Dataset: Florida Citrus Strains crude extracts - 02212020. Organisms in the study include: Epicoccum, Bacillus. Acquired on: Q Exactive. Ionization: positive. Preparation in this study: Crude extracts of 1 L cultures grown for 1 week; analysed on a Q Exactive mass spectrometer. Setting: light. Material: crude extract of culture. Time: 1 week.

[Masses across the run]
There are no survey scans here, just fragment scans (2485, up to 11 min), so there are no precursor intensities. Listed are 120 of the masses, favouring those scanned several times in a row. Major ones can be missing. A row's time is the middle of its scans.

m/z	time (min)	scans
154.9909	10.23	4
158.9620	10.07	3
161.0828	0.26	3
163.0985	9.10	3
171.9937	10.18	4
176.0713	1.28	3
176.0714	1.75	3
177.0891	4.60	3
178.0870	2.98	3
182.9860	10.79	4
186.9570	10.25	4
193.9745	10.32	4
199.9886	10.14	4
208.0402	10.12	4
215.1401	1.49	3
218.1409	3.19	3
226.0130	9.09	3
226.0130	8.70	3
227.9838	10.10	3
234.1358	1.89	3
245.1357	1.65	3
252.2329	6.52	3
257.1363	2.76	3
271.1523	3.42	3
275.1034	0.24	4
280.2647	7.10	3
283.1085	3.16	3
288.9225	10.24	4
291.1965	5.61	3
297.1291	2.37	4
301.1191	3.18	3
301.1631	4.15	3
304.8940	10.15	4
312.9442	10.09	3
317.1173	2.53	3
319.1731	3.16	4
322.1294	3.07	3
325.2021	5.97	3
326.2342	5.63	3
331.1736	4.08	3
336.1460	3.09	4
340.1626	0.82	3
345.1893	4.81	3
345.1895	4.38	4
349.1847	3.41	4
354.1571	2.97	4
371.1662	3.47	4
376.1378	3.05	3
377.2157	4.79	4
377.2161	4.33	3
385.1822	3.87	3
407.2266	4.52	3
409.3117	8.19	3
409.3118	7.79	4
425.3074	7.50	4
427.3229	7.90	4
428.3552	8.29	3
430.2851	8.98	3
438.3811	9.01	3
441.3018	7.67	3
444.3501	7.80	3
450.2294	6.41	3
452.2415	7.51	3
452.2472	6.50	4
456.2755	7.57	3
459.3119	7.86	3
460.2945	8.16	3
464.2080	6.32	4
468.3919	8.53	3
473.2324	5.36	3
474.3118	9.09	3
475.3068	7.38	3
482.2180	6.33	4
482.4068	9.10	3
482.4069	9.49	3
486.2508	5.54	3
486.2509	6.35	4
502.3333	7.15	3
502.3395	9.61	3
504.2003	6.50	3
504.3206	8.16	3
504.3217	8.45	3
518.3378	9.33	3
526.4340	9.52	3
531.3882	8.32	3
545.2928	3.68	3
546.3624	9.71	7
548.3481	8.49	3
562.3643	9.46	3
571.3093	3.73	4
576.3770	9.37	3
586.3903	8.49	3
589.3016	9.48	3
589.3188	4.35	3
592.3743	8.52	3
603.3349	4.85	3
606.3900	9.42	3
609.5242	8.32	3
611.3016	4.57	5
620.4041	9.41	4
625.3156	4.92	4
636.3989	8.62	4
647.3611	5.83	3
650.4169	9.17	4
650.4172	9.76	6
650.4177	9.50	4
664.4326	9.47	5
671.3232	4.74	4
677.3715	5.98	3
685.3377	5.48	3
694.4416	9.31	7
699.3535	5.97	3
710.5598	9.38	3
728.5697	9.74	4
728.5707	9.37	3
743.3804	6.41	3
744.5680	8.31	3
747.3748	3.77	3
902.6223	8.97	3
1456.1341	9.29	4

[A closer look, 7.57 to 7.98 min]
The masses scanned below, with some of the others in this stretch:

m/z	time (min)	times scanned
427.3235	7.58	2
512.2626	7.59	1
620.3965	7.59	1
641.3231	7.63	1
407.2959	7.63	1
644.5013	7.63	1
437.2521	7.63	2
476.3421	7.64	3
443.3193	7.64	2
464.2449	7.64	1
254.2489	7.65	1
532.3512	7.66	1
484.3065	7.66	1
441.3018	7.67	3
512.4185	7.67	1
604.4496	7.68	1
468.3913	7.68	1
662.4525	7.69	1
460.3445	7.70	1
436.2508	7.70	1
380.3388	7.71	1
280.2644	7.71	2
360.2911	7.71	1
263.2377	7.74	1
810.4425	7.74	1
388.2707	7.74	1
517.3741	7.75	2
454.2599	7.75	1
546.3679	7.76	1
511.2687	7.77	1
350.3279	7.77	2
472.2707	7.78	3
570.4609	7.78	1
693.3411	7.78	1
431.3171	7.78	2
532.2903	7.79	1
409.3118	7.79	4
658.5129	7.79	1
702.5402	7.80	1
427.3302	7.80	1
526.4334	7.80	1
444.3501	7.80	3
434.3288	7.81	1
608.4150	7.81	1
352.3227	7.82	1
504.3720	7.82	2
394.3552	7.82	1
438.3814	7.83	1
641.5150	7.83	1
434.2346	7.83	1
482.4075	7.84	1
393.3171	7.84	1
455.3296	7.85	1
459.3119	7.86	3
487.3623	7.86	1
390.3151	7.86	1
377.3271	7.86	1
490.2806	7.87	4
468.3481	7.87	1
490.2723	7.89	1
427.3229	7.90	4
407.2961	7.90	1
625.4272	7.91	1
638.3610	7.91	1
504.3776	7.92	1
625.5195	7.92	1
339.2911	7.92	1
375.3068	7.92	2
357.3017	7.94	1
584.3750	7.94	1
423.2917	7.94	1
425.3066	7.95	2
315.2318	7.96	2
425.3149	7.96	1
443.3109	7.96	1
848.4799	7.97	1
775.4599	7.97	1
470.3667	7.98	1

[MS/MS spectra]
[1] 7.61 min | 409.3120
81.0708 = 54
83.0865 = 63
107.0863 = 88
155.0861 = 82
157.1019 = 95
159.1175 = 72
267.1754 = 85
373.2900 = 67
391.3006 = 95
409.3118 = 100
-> The ion is C28H41O2+. (p = 0.95).
Annotated peaks:
m/z 81.0708 C6H9+
m/z 83.0865 C6H11+
m/z 107.0863 C8H11+
m/z 155.0861 C12H11+
m/z 157.1019 C12H13+
m/z 159.1175 C12H15+
m/z 267.1754 C19H23O+
m/z 373.2900 C28H37+
m/z 391.3006 C28H39O+
m/z 409.3118 precursor

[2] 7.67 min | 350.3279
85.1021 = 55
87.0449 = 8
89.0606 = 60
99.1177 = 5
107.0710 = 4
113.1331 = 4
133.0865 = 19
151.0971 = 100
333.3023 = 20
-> Tentatively 2-[2-(2-tridecoxyethoxy)ethoxy]ethanol, CCCCCCCCCCCCCOCCOCCOCCO or a related isomer (C19H40O4, [M+NH4]+). (p = 0.57).
Annotated peaks:
m/z 85.1021 C6H13+
m/z 87.0449 C4H7O2+
m/z 99.1177 C7H15+
m/z 107.0710 C4H11O3+
m/z 113.1331 C8H17+
m/z 151.0971 C6H15O4+
m/z 333.3023 C19H41O4+

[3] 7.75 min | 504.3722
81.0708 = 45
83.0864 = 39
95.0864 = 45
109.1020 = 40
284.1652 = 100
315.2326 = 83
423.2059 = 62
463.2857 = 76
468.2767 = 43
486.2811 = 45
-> Tentative composition C30H50NO5+. A better scan would help confirm this. (p = 0.87).
Annotated peaks:
m/z 81.0708 C6H9+
m/z 83.0864 C6H11+
m/z 95.0864 C7H11+
m/z 109.1020 C8H13+
m/z 315.2326 C21H31O2+

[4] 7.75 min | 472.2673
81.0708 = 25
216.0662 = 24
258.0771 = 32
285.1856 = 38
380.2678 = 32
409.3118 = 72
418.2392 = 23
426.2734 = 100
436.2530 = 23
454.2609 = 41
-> By mass alone: 81.0708 C6H9+.

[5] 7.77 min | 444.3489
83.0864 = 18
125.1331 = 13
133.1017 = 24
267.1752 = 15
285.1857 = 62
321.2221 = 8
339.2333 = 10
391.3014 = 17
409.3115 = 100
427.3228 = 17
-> The ion is C28H46NO3+. (p = 0.99).
Annotated peaks:
m/z 83.0864 C6H11+
m/z 125.1331 C9H17+
m/z 133.1017 C10H13+
m/z 285.1857 C19H25O2+
m/z 391.3014 C28H39O+
m/z 409.3115 C28H41O2+
m/z 427.3228 C28H43O3+

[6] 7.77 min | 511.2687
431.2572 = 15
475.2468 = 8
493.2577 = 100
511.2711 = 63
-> Ion C28H40NaO7+, likely [M+Na]+ of C28H40O7; structure open. (p = 0.95).
Annotated peaks:
m/z 431.2572 C27H36NaO3+
m/z 493.2577 C28H38NaO6+
m/z 511.2711 precursor

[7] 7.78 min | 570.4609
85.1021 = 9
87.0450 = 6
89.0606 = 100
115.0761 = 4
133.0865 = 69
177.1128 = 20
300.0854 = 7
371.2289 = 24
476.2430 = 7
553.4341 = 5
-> Ion C29H64NO9+, likely [M+NH4]+ of C29H60O9; structure open. (p = 0.92). Class: Organooxygen compounds.
Structure candidates for C29H60O9 [M+NH4]+, most likely first:
26% CCCCCCCCCCCC(C)OCCOCCOCCOCCOCCOCCOCCOCCO
14% CCCCCCCCCCCCCOCCOCCOCCOCCOCCOCCOCCOCCO
4% CCCCCCCCCCC(CC)OCCOCCOCCOCCOCCOCCOCCOCCO (in silico)
3% CCCCCCC(CCCCCC)OCCOCCOCCOCCOCCOCCOCCOCCO (in silico)
53% other
Annotated peaks:
m/z 85.1021 C6H13+
m/z 87.0450 C4H7O2+
m/z 89.0606 C4H9O2+
m/z 115.0761 C6H11O2+
m/z 133.0865 C6H13O3+
m/z 177.1128 C8H17O4+
m/z 371.2289 C16H35O9+
m/z 553.4341 C29H61O9+

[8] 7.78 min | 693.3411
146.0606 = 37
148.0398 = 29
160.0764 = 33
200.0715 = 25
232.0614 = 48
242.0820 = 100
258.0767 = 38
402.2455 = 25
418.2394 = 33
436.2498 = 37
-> Tentative formulas, best first: C38H49N2O10+ 0.21.

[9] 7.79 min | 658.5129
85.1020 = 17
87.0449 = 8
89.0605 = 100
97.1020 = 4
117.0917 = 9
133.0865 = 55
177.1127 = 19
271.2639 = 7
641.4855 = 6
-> Tentatively C13-Alcohol-10-ethoxylate, CCCCCCCCCCCCCOCCOCCOCCOCCOCCOCCOCCOCCOCCOCCO or a related isomer (C33H68O11, [M+NH4]+). (p = 0.52). Class: Organooxygen compounds.
Structure candidates for C33H68O11 [M+NH4]+, most likely first:
36% C13-Alcohol-10-ethoxylate, CCCCCCCCCCCCCOCCOCCOCCOCCOCCOCCOCCOCCOCCOCCO
5% CC(C)CCCCCCCCCCOCCOCCOCCOCCOCCOCCOCCOCCOCCOCCO
59% other
Annotated peaks:
m/z 85.1020 C6H13+
m/z 87.0449 C4H7O2+
m/z 89.0605 C4H9O2+
m/z 97.1020 C7H13+
m/z 117.0917 C6H13O2+
m/z 133.0865 C6H13O3+
m/z 177.1127 C8H17O4+
m/z 271.2639 C17H35O2+
m/z 641.4855 C33H69O11+

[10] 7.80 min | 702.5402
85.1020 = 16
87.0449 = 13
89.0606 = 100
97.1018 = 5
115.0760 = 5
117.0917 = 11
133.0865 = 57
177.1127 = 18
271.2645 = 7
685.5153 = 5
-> Ion C35H76NO12+, likely [M+NH4]+ of C35H72O12; structure open. (p = 0.79).
Structure candidates for C35H72O12 [M+NH4]+, most likely first:
47% CCCCCCCCCCCCCOCCOCCOCCOCCOCCOCCOCCOCCOCCOCCOCCO
4% CC(C)CCCCCCCCCCOCCOCCOCCOCCOCCOCCOCCOCCOCCOCCOCCO
49% other
Annotated peaks:
m/z 85.1020 C6H13+
m/z 87.0449 C4H7O2+
m/z 89.0606 C4H9O2+
m/z 97.1018 C7H13+
m/z 115.0760 C6H11O2+
m/z 117.0917 C6H13O2+
m/z 133.0865 C6H13O3+
m/z 177.1127 C8H17O4+
m/z 271.2645 C17H35O2+
m/z 685.5153 C35H73O12+

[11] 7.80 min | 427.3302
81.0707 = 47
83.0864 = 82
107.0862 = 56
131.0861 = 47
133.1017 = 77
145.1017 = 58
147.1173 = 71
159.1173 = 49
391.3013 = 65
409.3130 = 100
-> By mass alone: 159.1173 C12H15+, 147.1173 C11H15+, 145.1017 C11H13+, 133.1017 C10H13+, 131.0861 C10H11+, 107.0862 C8H11+, 83.0864 C6H11+, 81.0707 C6H9+.

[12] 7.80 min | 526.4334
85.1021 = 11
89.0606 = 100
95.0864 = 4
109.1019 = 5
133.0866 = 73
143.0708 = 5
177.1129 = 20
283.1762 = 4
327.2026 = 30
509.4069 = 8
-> Ion C27H60NO8+, likely [M+NH4]+ of C27H56O8; structure open. (p = 0.96). Class: Organooxygen compounds.
Structure candidates for C27H56O8 [M+NH4]+, most likely first:
19% CCCCCCCCCCCCCOCCOCCOCCOCCOCCOCCOCCO
10% CCCCCCCCCCCC(C)OCCOCCOCCOCCOCCOCCOCCO (in silico)
71% other
Annotated peaks:
m/z 85.1021 C6H13+
m/z 95.0864 C7H11+
m/z 109.1019 C8H13+
m/z 143.0708 C7H11O3+
m/z 283.1762 C12H27O7+
m/z 327.2026 C14H31O8+
m/z 509.4069 C27H57O8+

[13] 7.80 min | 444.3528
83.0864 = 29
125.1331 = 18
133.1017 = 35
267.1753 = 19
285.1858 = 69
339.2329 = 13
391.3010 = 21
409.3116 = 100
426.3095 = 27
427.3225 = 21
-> By mass alone: 133.1017 C10H13+, 125.1331 C9H17+, 83.0864 C6H11+.

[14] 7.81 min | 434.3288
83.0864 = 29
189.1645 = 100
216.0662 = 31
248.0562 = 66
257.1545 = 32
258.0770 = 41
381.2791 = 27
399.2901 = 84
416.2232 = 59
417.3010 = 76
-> The ion is C26H44NO4+. (p = 1.00).
Annotated peaks:
m/z 83.0864 C6H11+
m/z 189.1645 C14H21+
m/z 399.2901 C26H39O3+
m/z 417.3010 C26H41O4+

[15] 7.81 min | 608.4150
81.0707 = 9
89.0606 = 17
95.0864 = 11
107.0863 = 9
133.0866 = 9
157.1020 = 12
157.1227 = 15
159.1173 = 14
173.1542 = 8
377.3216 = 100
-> Ion C34H58NO8+, likely [M+NH4]+ of C34H54O8; structure open. Much of the strong signal is not assigned to this ion.

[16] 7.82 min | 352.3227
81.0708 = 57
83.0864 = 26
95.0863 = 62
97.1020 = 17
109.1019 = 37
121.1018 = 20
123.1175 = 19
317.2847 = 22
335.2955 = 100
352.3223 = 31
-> A weak lead: FA 22:3, C22H38O2, [M+NH4]+. (p = 0.55).
Annotated peaks:
m/z 81.0708 C6H9+
m/z 83.0864 C6H11+
m/z 95.0863 C7H11+
m/z 97.1020 C7H13+
m/z 109.1019 C8H13+
m/z 121.1018 C9H13+
m/z 123.1175 C9H15+
m/z 317.2847 C22H37O+
m/z 335.2955 C22H39O2+
m/z 352.3223 precursor

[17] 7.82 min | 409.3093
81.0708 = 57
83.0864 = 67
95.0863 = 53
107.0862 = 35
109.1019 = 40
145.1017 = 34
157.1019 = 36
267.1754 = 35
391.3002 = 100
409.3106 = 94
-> The ion is C28H41O2+. (p = 1.00). Class: Steroids and steroid derivatives.
Annotated peaks:
m/z 81.0708 C6H9+
m/z 83.0864 C6H11+
m/z 95.0863 C7H11+
m/z 107.0862 C8H11+
m/z 109.1019 C8H13+
m/z 145.1017 C11H13+
m/z 157.1019 C12H13+
m/z 267.1754 C19H23O+
m/z 391.3002 C28H39O+
m/z 409.3106 precursor

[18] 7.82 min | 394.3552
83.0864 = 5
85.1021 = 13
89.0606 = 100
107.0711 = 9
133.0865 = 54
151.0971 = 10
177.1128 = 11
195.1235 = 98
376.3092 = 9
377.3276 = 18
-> Ion C21H48NO5+, likely [M+NH4]+ of C21H44O5; structure open. (p = 0.95). Class: Organooxygen compounds.
Structure candidates for C21H44O5 [M+NH4]+, most likely first:
13% 2-[2-[2-(2-tridecoxyethoxy)ethoxy]ethoxy]ethanol, CCCCCCCCCCCCCOCCOCCOCCOCCO
6% 2-[2-[2-(2-tridecan-7-yloxyethoxy)ethoxy]ethoxy]ethanol, CCCCCCC(CCCCCC)OCCOCCOCCOCCO
4% CCCCCCCCCCCC(C)OCCOCCOCCOCCO (in silico)
77% other
Annotated peaks:
m/z 83.0864 C6H11+
m/z 85.1021 C6H13+
m/z 107.0711 C4H11O3+
m/z 151.0971 C6H15O4+
m/z 195.1235 C8H19O5+
m/z 377.3276 C21H45O5+

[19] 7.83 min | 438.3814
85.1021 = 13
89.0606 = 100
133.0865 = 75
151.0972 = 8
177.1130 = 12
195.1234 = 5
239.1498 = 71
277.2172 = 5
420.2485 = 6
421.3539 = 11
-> Ion C23H52NO6+, likely [M+NH4]+ of C23H48O6; structure open. (p = 0.97). Class: Organooxygen compounds.
Annotated peaks:
m/z 85.1021 C6H13+
m/z 151.0972 C6H15O4+
m/z 195.1234 C8H19O5+
m/z 239.1498 C10H23O6+
m/z 421.3539 C23H49O6+

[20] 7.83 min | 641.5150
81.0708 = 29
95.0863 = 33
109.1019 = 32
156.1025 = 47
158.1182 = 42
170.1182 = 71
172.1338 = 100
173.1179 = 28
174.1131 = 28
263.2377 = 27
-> By mass alone: 158.1182 C8H16NO2+, 156.1025 C8H14NO2+, 109.1019 C8H13+, 95.0863 C7H11+, 81.0708 C6H9+. Tentative formulas, best first: C36H69N2O7+ 0.25.

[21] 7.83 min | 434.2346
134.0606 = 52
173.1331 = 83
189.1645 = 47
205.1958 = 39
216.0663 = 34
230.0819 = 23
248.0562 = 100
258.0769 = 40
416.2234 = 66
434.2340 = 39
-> Ion C27H32NO4+, likely [M+H]+ of C27H31NO4; structure open. (p = 0.97).
Structure candidates for C27H31NO4 [M+H]+, most likely first:
48% Ilicicolin H, CC=CC1C(C(=O)c2c(O)ncc(-c3ccc(O)cc3)c2O)C=C(C)C2CCC(C)CC21
52% other
Annotated peaks:
m/z 134.0606 C8H8NO+
m/z 173.1331 C13H17+
m/z 189.1645 C14H21+
m/z 205.1958 C15H25+
m/z 216.0663 C12H10NO3+
m/z 230.0819 C13H12NO3+
m/z 258.0769 C14H12NO4+
m/z 416.2234 C27H30NO3+
m/z 434.2340 precursor

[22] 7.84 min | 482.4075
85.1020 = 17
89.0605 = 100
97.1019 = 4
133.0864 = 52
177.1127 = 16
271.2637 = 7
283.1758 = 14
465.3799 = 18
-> Ion C25H56NO7+, likely [M+NH4]+ of C25H52O7; structure open. (p = 0.99). Class: Organooxygen compounds.
Annotated peaks:
m/z 85.1020 C6H13+
m/z 97.1019 C7H13+
m/z 283.1758 C12H27O7+
m/z 465.3799 C25H53O7+

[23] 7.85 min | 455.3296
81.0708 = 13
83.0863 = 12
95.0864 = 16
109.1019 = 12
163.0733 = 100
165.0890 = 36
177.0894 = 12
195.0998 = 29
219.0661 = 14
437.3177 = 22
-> By mass alone: 109.1019 C8H13+, 95.0864 C7H11+, 83.0863 C6H11+, 81.0708 C6H9+.

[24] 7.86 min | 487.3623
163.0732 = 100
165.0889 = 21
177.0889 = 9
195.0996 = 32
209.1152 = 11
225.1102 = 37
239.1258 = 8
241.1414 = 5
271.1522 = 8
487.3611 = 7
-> Comes out with scan 22, and together they fit one molecule, C25H52O7, as [M+NH4]+ there and [M+Na]+ here. The ion is then C25H52NaO7+.
Annotated peaks:
m/z 241.1414 C11H22NaO4+
m/z 271.1522 C12H24NaO5+
m/z 487.3611 precursor

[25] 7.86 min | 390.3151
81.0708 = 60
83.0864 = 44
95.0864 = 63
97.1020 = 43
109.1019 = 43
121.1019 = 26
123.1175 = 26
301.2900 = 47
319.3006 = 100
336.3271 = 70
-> By mass alone: 123.1175 C9H15+, 121.1019 C9H13+, 109.1019 C8H13+, 97.1020 C7H13+, 95.0864 C7H11+, 83.0864 C6H11+, 81.0708 C6H9+.

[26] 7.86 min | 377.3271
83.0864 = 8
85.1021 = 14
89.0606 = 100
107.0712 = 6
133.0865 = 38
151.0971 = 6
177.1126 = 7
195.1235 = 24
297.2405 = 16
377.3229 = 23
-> Tentatively 2-[2-[2-(2-tridecoxyethoxy)ethoxy]ethoxy]ethanol, CCCCCCCCCCCCCOCCOCCOCCOCCO or a related isomer (C21H44O5, [M+H]+). (p = 0.60). Class: Organooxygen compounds.
Annotated peaks:
m/z 83.0864 C6H11+
m/z 85.1021 C6H13+
m/z 107.0712 C4H11O3+
m/z 151.0971 C6H15O4+
m/z 195.1235 C8H19O5+

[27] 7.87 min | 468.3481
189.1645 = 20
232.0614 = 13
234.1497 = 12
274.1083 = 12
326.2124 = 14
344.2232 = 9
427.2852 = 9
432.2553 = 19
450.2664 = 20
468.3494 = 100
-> The ion is C30H46NO3+. Another ion of the same compound would help confirm this. (p = 0.92).
Annotated peaks:
m/z 189.1645 C14H21+
m/z 234.1497 C14H20NO2+
m/z 326.2124 C21H28NO2+
m/z 344.2232 C21H30NO3+
m/z 468.3494 precursor

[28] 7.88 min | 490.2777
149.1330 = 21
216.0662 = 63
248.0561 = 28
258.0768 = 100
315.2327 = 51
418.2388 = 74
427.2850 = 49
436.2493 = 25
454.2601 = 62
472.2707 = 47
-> By mass alone: 149.1330 C11H17+. Tentative formulas, best first: C25H41NNaO7+ 0.28; C20H45NO10P+ 0.17.

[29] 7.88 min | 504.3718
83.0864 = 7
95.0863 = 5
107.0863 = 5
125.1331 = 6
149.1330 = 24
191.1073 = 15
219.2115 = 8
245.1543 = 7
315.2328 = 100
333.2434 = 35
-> Ion C30H50NO5+, likely [M+NH4]+ of C30H46O5; structure open. (p = 0.88).
Annotated peaks:
m/z 83.0864 C6H11+
m/z 95.0863 C7H11+
m/z 107.0863 C8H11+
m/z 125.1331 C9H17+
m/z 149.1330 C11H17+
m/z 191.1073 C12H15O2+
m/z 219.2115 C16H27+
m/z 245.1543 C16H21O2+
m/z 315.2328 C21H31O2+
m/z 333.2434 C21H33O3+

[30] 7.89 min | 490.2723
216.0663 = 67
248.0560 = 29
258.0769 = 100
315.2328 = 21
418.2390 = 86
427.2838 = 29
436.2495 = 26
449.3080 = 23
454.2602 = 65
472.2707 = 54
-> Not annotated.

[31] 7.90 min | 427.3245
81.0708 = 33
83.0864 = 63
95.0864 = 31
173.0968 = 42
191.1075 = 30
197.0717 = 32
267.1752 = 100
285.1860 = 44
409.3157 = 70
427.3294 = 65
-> Precursor loses H2O to 409.3157. By mass alone: 95.0864 C7H11+, 83.0864 C6H11+, 81.0708 C6H9+.

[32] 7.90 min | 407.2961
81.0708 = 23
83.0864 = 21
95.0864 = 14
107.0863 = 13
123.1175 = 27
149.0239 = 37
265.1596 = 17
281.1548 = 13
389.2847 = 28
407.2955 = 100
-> The ion is C28H39O2+. Another ion of the same compound would help confirm this. (p = 0.96).
Annotated peaks:
m/z 81.0708 C6H9+
m/z 83.0864 C6H11+
m/z 95.0864 C7H11+
m/z 107.0863 C8H11+
m/z 123.1175 C9H15+
m/z 265.1596 C19H21O+
m/z 281.1548 C19H21O2+
m/z 389.2847 C28H37O+
m/z 407.2955 precursor

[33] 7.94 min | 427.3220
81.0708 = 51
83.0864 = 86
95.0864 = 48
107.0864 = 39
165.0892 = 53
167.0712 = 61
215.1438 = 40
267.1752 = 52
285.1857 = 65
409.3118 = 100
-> The ion is C28H43O3+. (p = 1.00).
Annotated peaks:
m/z 81.0708 C6H9+
m/z 83.0864 C6H11+
m/z 95.0864 C7H11+
m/z 107.0864 C8H11+
m/z 167.0712 C9H11O3+
m/z 215.1438 C15H19O+
m/z 267.1752 C19H23O+
m/z 285.1857 C19H25O2+
m/z 409.3118 C28H41O2+

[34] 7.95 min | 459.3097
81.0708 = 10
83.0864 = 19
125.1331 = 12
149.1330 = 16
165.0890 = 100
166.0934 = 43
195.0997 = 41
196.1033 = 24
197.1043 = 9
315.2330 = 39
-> Appears at about the same time as scan 19, and together they fit one molecule, C23H48O6, as [M+NH4]+ there and [M+K]+ here. Without that clue: By mass alone: 149.1330 C11H17+, 125.1331 C9H17+, 83.0864 C6H11+, 81.0708 C6H9+.

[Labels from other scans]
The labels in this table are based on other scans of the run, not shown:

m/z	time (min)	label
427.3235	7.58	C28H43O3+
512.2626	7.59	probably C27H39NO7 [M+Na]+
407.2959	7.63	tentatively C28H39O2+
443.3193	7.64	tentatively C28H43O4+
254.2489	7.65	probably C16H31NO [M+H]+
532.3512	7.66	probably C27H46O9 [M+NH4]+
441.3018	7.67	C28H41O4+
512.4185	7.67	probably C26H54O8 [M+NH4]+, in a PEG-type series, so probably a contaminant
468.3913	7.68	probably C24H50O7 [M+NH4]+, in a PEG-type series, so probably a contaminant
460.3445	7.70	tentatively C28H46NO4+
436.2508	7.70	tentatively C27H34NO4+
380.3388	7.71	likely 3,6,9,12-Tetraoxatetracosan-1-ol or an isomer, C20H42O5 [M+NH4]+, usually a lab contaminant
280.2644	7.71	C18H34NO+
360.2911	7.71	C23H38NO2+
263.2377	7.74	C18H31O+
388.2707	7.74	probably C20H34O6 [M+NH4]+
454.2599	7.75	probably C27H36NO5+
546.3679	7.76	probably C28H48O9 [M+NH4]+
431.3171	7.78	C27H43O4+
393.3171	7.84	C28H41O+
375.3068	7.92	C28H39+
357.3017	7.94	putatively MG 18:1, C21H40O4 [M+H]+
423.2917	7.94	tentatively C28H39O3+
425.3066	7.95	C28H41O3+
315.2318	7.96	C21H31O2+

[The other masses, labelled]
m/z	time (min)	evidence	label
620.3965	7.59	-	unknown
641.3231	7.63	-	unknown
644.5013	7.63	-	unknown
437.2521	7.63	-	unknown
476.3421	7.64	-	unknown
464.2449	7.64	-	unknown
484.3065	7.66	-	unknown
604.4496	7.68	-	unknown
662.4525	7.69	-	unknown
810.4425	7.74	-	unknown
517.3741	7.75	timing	probably [M+Na]+ of the molecule that gives 512.4185 (C26H54O8), in a PEG-type series, so probably a contaminant
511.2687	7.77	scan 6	probably C28H40O7 [M+Na]+
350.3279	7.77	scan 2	tentatively 2-[2-(2-tridecoxyethoxy)ethoxy]ethanol or an isomer, C19H40O4 [M+NH4]+, usually a lab contaminant
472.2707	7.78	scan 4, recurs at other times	unknown (perhaps background, or a peak's tail)
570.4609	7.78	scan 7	probably C29H60O9 [M+NH4]+
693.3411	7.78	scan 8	unknown
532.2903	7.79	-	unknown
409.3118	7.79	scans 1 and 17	C28H41O2+
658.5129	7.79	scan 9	tentatively C13-Alcohol-10-ethoxylate or an isomer, C33H68O11 [M+NH4]+, usually a lab contaminant
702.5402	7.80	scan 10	probably C35H72O12 [M+NH4]+
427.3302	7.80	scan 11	unknown
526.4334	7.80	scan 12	probably C27H56O8 [M+NH4]+, in a PEG-type series, so probably a contaminant
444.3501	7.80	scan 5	C28H46NO3+
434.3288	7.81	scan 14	C26H44NO4+
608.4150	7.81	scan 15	probably C34H54O8 [M+NH4]+ (the spectrum may be mixed)
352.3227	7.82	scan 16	tentatively FA 22:3, C22H38O2 [M+NH4]+
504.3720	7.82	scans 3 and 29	probably C30H46O5 [M+NH4]+
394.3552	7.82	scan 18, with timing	probably [M+NH4]+ of the molecule that gives 377.3271 (C21H44O5), usually a lab contaminant
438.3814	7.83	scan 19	probably C23H48O6 [M+NH4]+, in a PEG-type series, so probably a contaminant
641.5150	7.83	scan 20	unknown
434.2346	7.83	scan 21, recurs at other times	probably C27H31NO4 [M+H]+ (perhaps background, or a peak's tail)
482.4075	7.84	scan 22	probably C25H52O7 [M+NH4]+, in a PEG-type series, so probably a contaminant
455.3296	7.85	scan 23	unknown
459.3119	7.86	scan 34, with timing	probably [M+K]+ of the molecule that gives 438.3814 (C23H48O6), in a PEG-type series, so probably a contaminant
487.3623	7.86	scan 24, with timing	probably [M+Na]+ of the molecule that gives 482.4075 (C25H52O7), in a PEG-type series, so probably a contaminant
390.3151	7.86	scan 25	unknown
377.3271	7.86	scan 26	tentatively 2-[2-[2-(2-tridecoxyethoxy)ethoxy]ethoxy]ethanol or an isomer, C21H44O5 [M+H]+, usually a lab contaminant
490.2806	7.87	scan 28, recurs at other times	unknown (perhaps background, or a peak's tail)
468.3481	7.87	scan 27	probably C30H46NO3+
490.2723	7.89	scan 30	unknown
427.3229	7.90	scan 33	C28H43O3+
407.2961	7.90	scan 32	probably C28H39O2+
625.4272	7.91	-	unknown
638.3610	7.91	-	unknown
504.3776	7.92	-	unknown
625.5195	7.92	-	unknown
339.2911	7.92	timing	probably [M+H-H2O]+ of the molecule that gives 357.3017 (putatively MG 18:1)
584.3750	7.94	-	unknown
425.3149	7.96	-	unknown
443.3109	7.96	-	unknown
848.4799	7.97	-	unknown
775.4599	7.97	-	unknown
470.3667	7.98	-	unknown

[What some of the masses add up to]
- At 7.67 min, 2 masses probably come from one molecule, C26H54O8, in a PEG-type series, so probably a contaminant: 512.4185 [M+NH4]+ and 517.3741 [M+Na]+.
- At 7.83 min, 2 masses probably come from one molecule, C23H48O6, in a PEG-type series, so probably a contaminant: 438.3814 [M+NH4]+ and 459.3119 [M+K]+.
- At 7.84 min, 2 masses probably come from one molecule, C25H52O7, in a PEG-type series, so probably a contaminant: 482.4075 [M+NH4]+ and 487.3623 [M+Na]+.
- At 7.86 min, 2 masses probably come from one molecule, tentatively 2-[2-[2-(2-tridecoxyethoxy)ethoxy]ethoxy]ethanol or an isomer (C21H44O5), usually a lab contaminant: 377.3271 [M+H]+ and 394.3552 [M+NH4]+.
- At 7.94 min, 2 masses probably come from one molecule, putatively MG 18:1 (C21H40O4): 357.3017 [M+H]+ and 339.2911 [M+H-H2O]+.